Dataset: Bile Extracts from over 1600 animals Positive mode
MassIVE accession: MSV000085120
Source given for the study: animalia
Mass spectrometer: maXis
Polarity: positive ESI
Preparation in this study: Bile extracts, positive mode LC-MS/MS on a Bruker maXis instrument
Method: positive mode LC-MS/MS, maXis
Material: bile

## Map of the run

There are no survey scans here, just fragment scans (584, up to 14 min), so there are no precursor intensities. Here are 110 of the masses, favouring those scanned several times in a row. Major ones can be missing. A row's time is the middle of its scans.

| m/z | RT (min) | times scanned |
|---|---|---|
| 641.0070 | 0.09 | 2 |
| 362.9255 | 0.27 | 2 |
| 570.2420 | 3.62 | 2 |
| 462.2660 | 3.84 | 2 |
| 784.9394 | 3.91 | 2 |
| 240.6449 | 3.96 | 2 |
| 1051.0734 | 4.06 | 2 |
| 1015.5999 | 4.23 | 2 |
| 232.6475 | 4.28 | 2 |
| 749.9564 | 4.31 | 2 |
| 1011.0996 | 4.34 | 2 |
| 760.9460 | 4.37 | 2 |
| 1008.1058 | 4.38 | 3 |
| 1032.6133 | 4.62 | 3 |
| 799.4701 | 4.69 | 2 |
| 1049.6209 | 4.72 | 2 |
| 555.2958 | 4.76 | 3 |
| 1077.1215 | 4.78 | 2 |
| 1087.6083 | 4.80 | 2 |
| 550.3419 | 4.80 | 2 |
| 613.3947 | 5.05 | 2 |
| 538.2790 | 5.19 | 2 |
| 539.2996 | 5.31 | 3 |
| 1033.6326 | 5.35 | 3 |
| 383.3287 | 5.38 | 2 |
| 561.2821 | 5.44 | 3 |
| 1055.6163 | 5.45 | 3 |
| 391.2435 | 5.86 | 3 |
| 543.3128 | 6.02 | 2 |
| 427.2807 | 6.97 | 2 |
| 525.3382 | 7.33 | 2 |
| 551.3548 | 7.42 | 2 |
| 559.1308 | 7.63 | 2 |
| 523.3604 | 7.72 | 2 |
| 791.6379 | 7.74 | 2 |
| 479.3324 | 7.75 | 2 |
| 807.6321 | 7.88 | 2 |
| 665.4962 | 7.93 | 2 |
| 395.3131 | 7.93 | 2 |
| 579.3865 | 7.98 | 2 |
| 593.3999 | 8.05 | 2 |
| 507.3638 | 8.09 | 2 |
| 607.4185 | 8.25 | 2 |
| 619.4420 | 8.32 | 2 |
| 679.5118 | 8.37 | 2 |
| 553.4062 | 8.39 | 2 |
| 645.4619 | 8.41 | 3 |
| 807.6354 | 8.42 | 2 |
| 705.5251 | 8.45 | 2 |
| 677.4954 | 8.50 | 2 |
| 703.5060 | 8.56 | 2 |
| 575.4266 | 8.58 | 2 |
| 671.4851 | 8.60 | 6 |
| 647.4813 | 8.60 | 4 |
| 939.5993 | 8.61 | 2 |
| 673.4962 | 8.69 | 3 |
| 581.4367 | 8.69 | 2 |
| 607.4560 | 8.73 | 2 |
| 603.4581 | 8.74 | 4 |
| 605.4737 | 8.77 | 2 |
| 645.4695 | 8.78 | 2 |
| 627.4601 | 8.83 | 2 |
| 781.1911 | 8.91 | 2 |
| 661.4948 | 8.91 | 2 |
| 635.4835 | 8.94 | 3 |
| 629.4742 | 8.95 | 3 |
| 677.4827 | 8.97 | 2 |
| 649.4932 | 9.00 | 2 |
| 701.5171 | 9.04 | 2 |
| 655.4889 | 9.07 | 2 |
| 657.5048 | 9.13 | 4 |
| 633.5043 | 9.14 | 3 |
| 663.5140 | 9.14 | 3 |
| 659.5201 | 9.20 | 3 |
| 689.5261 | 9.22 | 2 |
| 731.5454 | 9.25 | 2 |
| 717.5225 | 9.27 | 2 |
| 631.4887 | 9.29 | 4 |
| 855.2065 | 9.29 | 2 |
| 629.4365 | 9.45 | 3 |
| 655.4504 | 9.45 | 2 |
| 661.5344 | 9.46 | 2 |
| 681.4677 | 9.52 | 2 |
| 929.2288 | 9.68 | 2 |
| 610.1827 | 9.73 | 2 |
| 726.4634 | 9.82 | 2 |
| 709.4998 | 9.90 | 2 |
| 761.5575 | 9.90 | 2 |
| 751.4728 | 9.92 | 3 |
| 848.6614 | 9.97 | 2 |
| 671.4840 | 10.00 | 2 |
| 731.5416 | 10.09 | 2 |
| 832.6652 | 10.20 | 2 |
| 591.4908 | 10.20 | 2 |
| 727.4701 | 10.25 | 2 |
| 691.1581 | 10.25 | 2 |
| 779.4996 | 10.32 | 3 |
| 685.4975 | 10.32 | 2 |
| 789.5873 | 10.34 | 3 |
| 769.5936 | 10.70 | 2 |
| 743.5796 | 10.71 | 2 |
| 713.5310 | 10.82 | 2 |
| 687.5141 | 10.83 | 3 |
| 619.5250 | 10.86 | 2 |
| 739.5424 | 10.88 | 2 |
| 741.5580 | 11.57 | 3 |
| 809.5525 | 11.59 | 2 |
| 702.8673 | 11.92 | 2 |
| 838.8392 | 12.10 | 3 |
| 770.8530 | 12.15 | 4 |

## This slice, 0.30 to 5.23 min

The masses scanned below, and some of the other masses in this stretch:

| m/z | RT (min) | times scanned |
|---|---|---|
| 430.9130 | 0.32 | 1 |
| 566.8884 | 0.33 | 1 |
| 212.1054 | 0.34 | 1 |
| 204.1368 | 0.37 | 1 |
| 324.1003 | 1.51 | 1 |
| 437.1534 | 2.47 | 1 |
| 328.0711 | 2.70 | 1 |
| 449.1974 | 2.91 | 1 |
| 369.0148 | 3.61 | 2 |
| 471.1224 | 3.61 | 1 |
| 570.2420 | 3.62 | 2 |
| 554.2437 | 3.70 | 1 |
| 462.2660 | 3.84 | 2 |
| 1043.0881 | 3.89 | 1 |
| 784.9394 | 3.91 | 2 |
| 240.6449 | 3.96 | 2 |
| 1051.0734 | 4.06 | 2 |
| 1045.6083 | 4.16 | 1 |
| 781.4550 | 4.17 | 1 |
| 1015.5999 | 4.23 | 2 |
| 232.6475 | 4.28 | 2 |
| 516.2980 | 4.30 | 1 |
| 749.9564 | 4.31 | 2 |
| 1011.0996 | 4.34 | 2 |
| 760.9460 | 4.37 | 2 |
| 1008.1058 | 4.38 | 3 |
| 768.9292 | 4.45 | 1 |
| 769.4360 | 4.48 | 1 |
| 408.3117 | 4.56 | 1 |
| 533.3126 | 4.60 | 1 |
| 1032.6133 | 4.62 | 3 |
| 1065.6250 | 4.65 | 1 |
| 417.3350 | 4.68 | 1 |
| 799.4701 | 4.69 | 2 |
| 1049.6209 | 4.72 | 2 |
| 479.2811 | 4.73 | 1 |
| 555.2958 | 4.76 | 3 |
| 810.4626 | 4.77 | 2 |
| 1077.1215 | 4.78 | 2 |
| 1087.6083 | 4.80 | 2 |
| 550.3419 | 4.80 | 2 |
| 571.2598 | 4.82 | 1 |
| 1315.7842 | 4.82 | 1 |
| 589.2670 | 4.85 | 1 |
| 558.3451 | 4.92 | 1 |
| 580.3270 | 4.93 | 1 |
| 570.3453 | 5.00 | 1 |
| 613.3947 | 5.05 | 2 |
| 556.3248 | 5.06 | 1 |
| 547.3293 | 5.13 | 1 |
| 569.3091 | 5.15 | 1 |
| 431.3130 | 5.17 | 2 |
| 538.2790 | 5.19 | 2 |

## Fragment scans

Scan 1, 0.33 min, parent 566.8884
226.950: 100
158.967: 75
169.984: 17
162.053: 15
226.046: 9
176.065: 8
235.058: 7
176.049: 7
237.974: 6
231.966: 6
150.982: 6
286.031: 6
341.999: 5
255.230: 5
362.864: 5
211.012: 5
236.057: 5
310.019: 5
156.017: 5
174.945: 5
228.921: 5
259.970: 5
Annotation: Likely salt cluster ion. A better scan would help confirm this.

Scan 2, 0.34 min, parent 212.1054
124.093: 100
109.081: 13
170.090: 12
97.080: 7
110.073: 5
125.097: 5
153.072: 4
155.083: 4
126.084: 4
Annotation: Ion formula C7H19NO4P+; adduct and structure open. A better scan would help confirm this. Much of the strong signal is not assigned to this ion.

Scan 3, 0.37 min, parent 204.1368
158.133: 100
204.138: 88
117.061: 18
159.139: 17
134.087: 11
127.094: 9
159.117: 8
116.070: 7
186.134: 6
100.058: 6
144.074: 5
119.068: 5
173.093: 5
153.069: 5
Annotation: By mass alone: 159.117 C12H15+.

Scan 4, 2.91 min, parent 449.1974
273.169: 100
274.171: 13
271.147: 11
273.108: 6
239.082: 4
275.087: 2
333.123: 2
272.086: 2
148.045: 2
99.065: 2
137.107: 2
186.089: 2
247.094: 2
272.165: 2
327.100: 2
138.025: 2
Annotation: Likely formula C18H34O11 ([M+Na]+, ion C18H34NaO11+). A better scan would help confirm this.

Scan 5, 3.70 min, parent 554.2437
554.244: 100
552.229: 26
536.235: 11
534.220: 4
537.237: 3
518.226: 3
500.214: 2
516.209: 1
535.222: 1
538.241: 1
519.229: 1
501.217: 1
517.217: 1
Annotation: Neutral losses: H2O to 536.235, 2 H2O to 518.226. Formula candidates: C23H40NO14+ 0.80. If right, neutral C23H39NO14, [M+H]+. Assuming C23H40NO14+: fragments: 536.235 C23H38NO13+, 518.226 C23H36NO12+, 500.214 C23H34NO11+.

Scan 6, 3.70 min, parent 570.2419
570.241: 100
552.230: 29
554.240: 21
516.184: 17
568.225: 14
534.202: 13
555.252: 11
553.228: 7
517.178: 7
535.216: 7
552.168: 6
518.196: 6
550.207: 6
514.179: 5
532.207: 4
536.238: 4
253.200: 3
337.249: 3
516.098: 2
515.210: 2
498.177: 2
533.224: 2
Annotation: Neutral losses: H2O to 552.230, C4H8 to 514.179.

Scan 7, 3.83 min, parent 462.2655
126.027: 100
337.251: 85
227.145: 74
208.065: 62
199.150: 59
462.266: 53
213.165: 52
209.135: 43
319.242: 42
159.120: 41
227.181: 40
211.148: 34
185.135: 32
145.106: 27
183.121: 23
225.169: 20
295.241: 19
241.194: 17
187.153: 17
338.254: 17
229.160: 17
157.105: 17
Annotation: Ion formula probably C26H40NO4S+.
Assigned peaks:
  m/z 157.105 C9H17S+
  m/z 159.120 C9H19S+
  m/z 183.121 C11H19S+
  m/z 185.135 C11H21S+
  m/z 187.153 C11H23S+
  m/z 199.150 C12H23S+
  m/z 208.065 C7H14NO4S+
  m/z 209.135 C13H21S+
  m/z 211.148 C16H19+
  m/z 225.169 C14H25S+
  m/z 227.145 C13H23OS+
  m/z 241.194 C18H25+
  m/z 295.241 C22H31+
  m/z 337.251 C24H33O+
  m/z 462.266 C26H40NO4S+ (precursor)

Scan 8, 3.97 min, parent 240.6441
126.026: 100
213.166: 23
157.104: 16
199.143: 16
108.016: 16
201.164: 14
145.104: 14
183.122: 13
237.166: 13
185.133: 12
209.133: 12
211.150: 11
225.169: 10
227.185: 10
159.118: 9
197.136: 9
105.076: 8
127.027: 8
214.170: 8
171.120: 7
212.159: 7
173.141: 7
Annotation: Not annotated.

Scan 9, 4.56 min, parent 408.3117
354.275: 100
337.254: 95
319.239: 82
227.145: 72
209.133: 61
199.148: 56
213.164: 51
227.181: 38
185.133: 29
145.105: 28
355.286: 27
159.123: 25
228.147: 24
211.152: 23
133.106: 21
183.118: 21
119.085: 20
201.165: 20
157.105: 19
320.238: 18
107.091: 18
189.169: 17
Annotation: Likely formula C24H41NO4 ([M+H]+, ion C24H42NO4+).
Structure candidates for C24H41NO4 [M+H]+, most likely first:
  CC(CCC(N)=O)C1CCC2C3C(O)CC4CC(O)CCC4(C)C3CC(O)C12C: 0.45
  CC(CCC(=O)O)C1CCC2C3C(O)CC4CC(N)CCC4(C)C3CC(O)C12C: 0.05
  none of these: 0.50
Assigned peaks:
  m/z 119.085 C9H11+
  m/z 183.118 C14H15+
  m/z 185.133 C14H17+
  m/z 199.148 C15H19+
  m/z 201.165 C15H21+
  m/z 209.133 C16H17+
  m/z 213.164 C16H21+
  m/z 319.239 C24H31+
  m/z 320.238 C23H30N+
  m/z 337.254 C24H33O+
  m/z 355.286 C21H39O4+

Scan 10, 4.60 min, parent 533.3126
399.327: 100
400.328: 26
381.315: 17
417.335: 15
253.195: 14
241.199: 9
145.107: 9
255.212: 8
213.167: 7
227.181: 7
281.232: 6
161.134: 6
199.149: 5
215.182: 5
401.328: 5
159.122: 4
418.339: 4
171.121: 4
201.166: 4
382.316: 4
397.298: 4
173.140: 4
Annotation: Likely formula C27H48O8S ([M+H]+, ion C27H49O8S+). Class: Steroids and steroid derivatives.
Structure candidates for C27H48O8S [M+H]+, most likely first:
  5b-Cyprinol sulfate, CC(CCCC(CO)COS(=O)(=O)O)C1CCC2C3C(O)CC4CC(O)CCC4(C)C3CC(O)C12C: 0.25
  CC(CCCC(CO)CO)C1CCC2C3C(O)CC4CC(OS(=O)(=O)O)CCC4(C)C3CC(O)C12C: 0.09
  CC(CO)C(CCC(C)C1CCC2C3C(O)CC4CC(O)CCC4(C)C3CC(O)C12C)OS(=O)(=O)O (in silico): 0.03
  none of these: 0.63
Assigned peaks:
  m/z 161.134 C9H21S+
  m/z 171.121 C10H19S+
  m/z 199.149 C15H19+
  m/z 213.167 C13H25S+
  m/z 215.182 C13H27S+
  m/z 241.199 C15H29S+
  m/z 253.195 C19H25+
  m/z 281.232 C18H33S+
  m/z 381.315 C24H45OS+
  m/z 399.327 C24H47O2S+
  m/z 401.328 C23H45O5+
  m/z 417.335 C24H49O3S+

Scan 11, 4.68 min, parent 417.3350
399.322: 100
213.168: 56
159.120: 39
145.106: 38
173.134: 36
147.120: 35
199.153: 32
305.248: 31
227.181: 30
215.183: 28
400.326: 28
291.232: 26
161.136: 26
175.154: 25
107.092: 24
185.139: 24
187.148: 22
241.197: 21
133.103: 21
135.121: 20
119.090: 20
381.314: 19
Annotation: Ion formula C27H45O3+; adduct and structure open. Much of the strong signal is not assigned to this ion.

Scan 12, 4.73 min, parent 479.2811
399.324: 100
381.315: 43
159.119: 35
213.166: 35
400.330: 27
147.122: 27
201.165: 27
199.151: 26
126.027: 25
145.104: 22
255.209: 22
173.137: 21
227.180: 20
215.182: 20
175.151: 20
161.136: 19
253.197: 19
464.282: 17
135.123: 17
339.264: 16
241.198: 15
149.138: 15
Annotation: Likely formula C27H46O7S ([M+H-2H2O]+, ion C27H43O5S+). Class: Steroids and steroid derivatives.
Assigned peaks:
  m/z 145.104 C8H17S+
  m/z 147.122 C8H19S+
  m/z 159.119 C9H19S+
  m/z 161.136 C9H21S+
  m/z 175.151 C10H23S+
  m/z 199.151 C12H23S+
  m/z 215.182 C13H27S+
  m/z 227.180 C17H23+
  m/z 241.198 C15H29S+
  m/z 253.197 C16H29S+
  m/z 255.209 C19H27+
  m/z 381.315 C27H41O+
  m/z 399.324 C27H43O2+

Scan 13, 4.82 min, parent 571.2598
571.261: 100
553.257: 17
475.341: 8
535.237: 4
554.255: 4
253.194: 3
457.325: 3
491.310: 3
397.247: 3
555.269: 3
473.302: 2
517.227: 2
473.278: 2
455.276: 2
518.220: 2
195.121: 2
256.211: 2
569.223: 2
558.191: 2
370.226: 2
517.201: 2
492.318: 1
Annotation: Neutral losses: 2 H2O to 535.237, 3 H2O to 517.227.

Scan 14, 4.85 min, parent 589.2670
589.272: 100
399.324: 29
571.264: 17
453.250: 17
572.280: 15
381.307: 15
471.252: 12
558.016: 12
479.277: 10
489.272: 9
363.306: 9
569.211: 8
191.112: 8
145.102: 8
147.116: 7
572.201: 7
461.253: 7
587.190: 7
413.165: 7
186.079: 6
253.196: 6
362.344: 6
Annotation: By mass alone: 145.102 C11H13+.

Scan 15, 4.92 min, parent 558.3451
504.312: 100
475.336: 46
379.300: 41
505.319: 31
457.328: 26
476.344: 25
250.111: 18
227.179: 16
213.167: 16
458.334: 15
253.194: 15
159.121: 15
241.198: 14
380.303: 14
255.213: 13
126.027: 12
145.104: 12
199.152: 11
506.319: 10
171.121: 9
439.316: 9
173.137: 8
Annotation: [M+H]+ of C29H51NO7S; a weak lead is CC(CCCC(C)C1CCC2C3C(O)CC4CC(O)CCC4(C)C3CC(O)C12C)C(=O)NCCS(=O)(=O)O or something close to it. Class: Steroids and steroid derivatives.
Structure candidates for C29H51NO7S [M+H]+, most likely first:
  CC(CCCC(C)C1CCC2C3C(O)CC4CC(O)CCC4(C)C3CC(O)C12C)C(=O)NCCS(=O)(=O)O: 0.39
  none of these: 0.61
Assigned peaks:
  m/z 145.104 C8H17S+
  m/z 159.121 C9H19S+
  m/z 171.121 C10H19S+
  m/z 173.137 C10H21S+
  m/z 199.152 C12H23S+
  m/z 213.167 C13H25S+
  m/z 227.179 C17H23+
  m/z 241.198 C15H29S+
  m/z 250.111 C10H20NO4S+
  m/z 253.194 C19H25+
  m/z 457.328 C29H45O4+
  m/z 458.334 C25H48NO4S+
  m/z 476.344 C25H50NO5S+
  m/z 504.312 C29H46NO4S+
  m/z 505.319 C26H49O7S+

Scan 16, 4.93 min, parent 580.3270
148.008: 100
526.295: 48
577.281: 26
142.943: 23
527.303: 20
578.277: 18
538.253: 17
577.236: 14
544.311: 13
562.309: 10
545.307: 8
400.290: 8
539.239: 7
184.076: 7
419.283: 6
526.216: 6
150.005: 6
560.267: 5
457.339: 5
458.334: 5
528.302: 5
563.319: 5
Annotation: Elutes with scan 15, and together they fit one molecule, C29H51NO7S, as [M+H]+ there and [M+Na]+ here. The ion is then C29H51NNaO7S+.

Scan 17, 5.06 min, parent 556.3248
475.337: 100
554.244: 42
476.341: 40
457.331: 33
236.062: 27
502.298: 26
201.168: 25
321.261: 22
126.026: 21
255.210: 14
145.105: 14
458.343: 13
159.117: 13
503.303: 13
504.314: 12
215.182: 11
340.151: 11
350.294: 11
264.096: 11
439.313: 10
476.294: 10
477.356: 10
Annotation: Likely formula C29H49NO7S ([M+H]+, ion C29H50NO7S+). Class: Steroids and steroid derivatives. A better scan would help confirm this.
Structure candidates for C29H49NO7S [M+H]+, most likely first:
  CC(C(=O)CCC(C)C1CCC2C3C(O)CC4CC(O)CCC4(C)C3CCC12C)C(=O)NCCS(=O)(=O)O (in silico): 0.20
  none of these: 0.80
Assigned peaks:
  m/z 145.105 C8H17S+
  m/z 159.117 C12H15+
  m/z 201.168 C12H25S+
  m/z 215.182 C13H27S+
  m/z 255.210 C19H27+
  m/z 475.337 C29H47O5+
  m/z 477.356 C29H49O5+
  m/z 502.298 C29H44NO4S+

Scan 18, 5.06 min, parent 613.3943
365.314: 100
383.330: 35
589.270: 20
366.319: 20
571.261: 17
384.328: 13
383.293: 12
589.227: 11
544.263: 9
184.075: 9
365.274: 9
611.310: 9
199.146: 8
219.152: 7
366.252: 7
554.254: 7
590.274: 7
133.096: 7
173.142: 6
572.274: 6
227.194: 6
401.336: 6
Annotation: Ion formula C33H57O10+; adduct and structure open. A better scan would help confirm this.

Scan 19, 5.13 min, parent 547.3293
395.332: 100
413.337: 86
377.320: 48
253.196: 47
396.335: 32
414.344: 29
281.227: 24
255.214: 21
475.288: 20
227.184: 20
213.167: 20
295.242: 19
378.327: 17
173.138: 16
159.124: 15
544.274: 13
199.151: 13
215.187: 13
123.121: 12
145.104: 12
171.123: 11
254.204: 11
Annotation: Likely formula C28H50O8S ([M+H]+, ion C28H51O8S+). Class: Steroids and steroid derivatives.
Assigned peaks:
  m/z 145.104 C8H17S+
  m/z 199.151 C12H23S+
  m/z 213.167 C13H25S+
  m/z 227.184 C14H27S+
  m/z 255.214 C16H31S+
  m/z 377.320 C25H45S+
  m/z 395.332 C25H47OS+
  m/z 475.288 C28H43O4S+

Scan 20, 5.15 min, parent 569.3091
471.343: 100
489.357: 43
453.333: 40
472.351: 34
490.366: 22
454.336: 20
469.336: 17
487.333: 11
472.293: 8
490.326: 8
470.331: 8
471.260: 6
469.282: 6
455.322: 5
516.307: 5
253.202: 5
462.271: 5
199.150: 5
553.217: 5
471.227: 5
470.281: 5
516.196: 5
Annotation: Comes out with scan 19, and the two masses fit one molecule, C28H50O8S, as [M+H]+ there and [M+Na]+ here. That would make the ion C28H50NaO8S+.
Assigned peaks:
  m/z 199.150 C12H23S+
  m/z 453.333 C25H50NaO3S+
  m/z 455.322 C26H47O4S+
  m/z 471.343 C28H48NaO4+
  m/z 489.357 C28H50NaO5+

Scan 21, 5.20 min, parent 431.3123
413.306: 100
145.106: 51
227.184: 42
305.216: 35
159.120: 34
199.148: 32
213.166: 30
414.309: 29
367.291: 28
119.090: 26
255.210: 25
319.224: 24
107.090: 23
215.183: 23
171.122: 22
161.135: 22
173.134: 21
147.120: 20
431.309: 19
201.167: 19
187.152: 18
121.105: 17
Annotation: Ion formula C27H43O4+; adduct and structure open. A better scan would help confirm this. Much of the strong signal is not assigned to this ion.

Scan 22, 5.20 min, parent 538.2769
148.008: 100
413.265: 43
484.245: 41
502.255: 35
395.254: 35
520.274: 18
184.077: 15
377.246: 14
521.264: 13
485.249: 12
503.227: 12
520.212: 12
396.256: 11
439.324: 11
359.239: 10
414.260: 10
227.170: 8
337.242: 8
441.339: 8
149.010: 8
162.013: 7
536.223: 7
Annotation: Ion formula probably C26H45NNaO7S+. Class: Steroids and steroid derivatives.
Assigned peaks:
  m/z 337.242 C17H37O4S+
  m/z 413.265 C24H38NaO4+
  m/z 520.274 C26H43NNaO6S+

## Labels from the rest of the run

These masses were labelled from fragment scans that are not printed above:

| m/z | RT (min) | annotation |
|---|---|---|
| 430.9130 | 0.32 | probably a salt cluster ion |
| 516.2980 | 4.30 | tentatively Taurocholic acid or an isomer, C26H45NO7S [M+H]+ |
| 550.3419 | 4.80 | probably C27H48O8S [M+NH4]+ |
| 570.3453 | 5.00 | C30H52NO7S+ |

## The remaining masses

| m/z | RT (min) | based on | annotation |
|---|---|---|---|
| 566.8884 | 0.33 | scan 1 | probably a salt cluster ion |
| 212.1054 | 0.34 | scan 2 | probably C7H19NO4P+ (the spectrum may be mixed) |
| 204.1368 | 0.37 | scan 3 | not assigned |
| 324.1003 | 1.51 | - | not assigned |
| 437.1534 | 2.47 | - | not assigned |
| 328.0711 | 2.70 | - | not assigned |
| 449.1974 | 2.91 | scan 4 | probably C18H34O11 [M+Na]+ |
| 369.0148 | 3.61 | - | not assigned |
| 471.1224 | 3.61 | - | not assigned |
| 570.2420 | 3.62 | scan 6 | not assigned |
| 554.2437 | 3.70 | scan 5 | not assigned |
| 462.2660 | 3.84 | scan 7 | tentatively C26H40NO4S+ |
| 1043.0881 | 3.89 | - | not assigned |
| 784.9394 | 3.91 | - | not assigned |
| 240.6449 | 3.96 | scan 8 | not assigned |
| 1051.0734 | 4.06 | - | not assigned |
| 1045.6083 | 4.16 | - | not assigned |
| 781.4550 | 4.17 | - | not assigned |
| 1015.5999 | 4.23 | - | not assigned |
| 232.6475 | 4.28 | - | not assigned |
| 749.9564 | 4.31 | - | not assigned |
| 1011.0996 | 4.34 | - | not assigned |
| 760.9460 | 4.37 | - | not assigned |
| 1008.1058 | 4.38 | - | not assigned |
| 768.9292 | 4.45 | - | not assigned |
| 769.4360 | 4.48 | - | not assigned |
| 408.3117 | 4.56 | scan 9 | probably C24H41NO4 [M+H]+ |
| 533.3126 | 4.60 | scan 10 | probably C27H48O8S [M+H]+ |
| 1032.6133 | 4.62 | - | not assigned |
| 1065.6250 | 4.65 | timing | probably [2M+H]+ of the molecule that gives 533.3126 (C27H48O8S) |
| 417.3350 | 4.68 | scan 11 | probably C27H45O3+ (the spectrum may be mixed) |
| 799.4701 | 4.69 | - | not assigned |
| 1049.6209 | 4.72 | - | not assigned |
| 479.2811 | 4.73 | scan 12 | probably C27H46O7S [M+H-2H2O]+ |
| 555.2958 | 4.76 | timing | probably [M+Na]+ of the molecule that gives 550.3419 (C27H48O8S) |
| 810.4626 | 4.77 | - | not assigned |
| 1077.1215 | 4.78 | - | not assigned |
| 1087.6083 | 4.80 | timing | probably [2M+Na]+ of the molecule that gives 550.3419 (C27H48O8S) |
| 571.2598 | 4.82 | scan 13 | not assigned |
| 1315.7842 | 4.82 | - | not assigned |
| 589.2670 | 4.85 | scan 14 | not assigned |
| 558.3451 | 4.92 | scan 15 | tentatively CC(CCCC(C)C1CCC2C3C(O)CC4CC(O)CCC4(C)C3CC(O)C12C)C(=O)NCCS(=O)(=O)O or an isomer, C29H51NO7S [M+H]+ |
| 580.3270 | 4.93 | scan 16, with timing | probably [M+Na]+ of the molecule that gives 558.3451 (C29H51NO7S) |
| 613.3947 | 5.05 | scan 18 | probably C33H57O10+ |
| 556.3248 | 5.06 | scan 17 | probably C29H49NO7S [M+H]+ |
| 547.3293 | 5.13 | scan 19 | probably C28H50O8S [M+H]+ |
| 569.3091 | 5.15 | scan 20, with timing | probably [M+Na]+ of the molecule that gives 547.3293 (C28H50O8S) |
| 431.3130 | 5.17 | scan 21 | probably C27H43O4+ (the spectrum may be mixed) |
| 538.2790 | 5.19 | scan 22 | tentatively C26H45NNaO7S+ |

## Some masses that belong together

- At 4.60 min, 2 masses probably come from one molecule, C27H48O8S: 533.3126 [M+H]+ and 1065.6250 [2M+H]+.
- At 4.80 min, 3 masses probably come from one molecule, C27H48O8S: 550.3419 [M+NH4]+, 555.2958 [M+Na]+ and 1087.6083 [2M+Na]+.
- At 4.92 min, 2 masses probably come from one molecule, tentatively CC(CCCC(C)C1CCC2C3C(O)CC4CC(O)CCC4(C)C3CC(O)C12C)C(=O)NCCS(=O)(=O)O or an isomer (C29H51NO7S): 558.3451 [M+H]+ and 580.3270 [M+Na]+.
- At 5.13 min, 2 masses probably come from one molecule, C28H50O8S: 547.3293 [M+H]+ and 569.3091 [M+Na]+.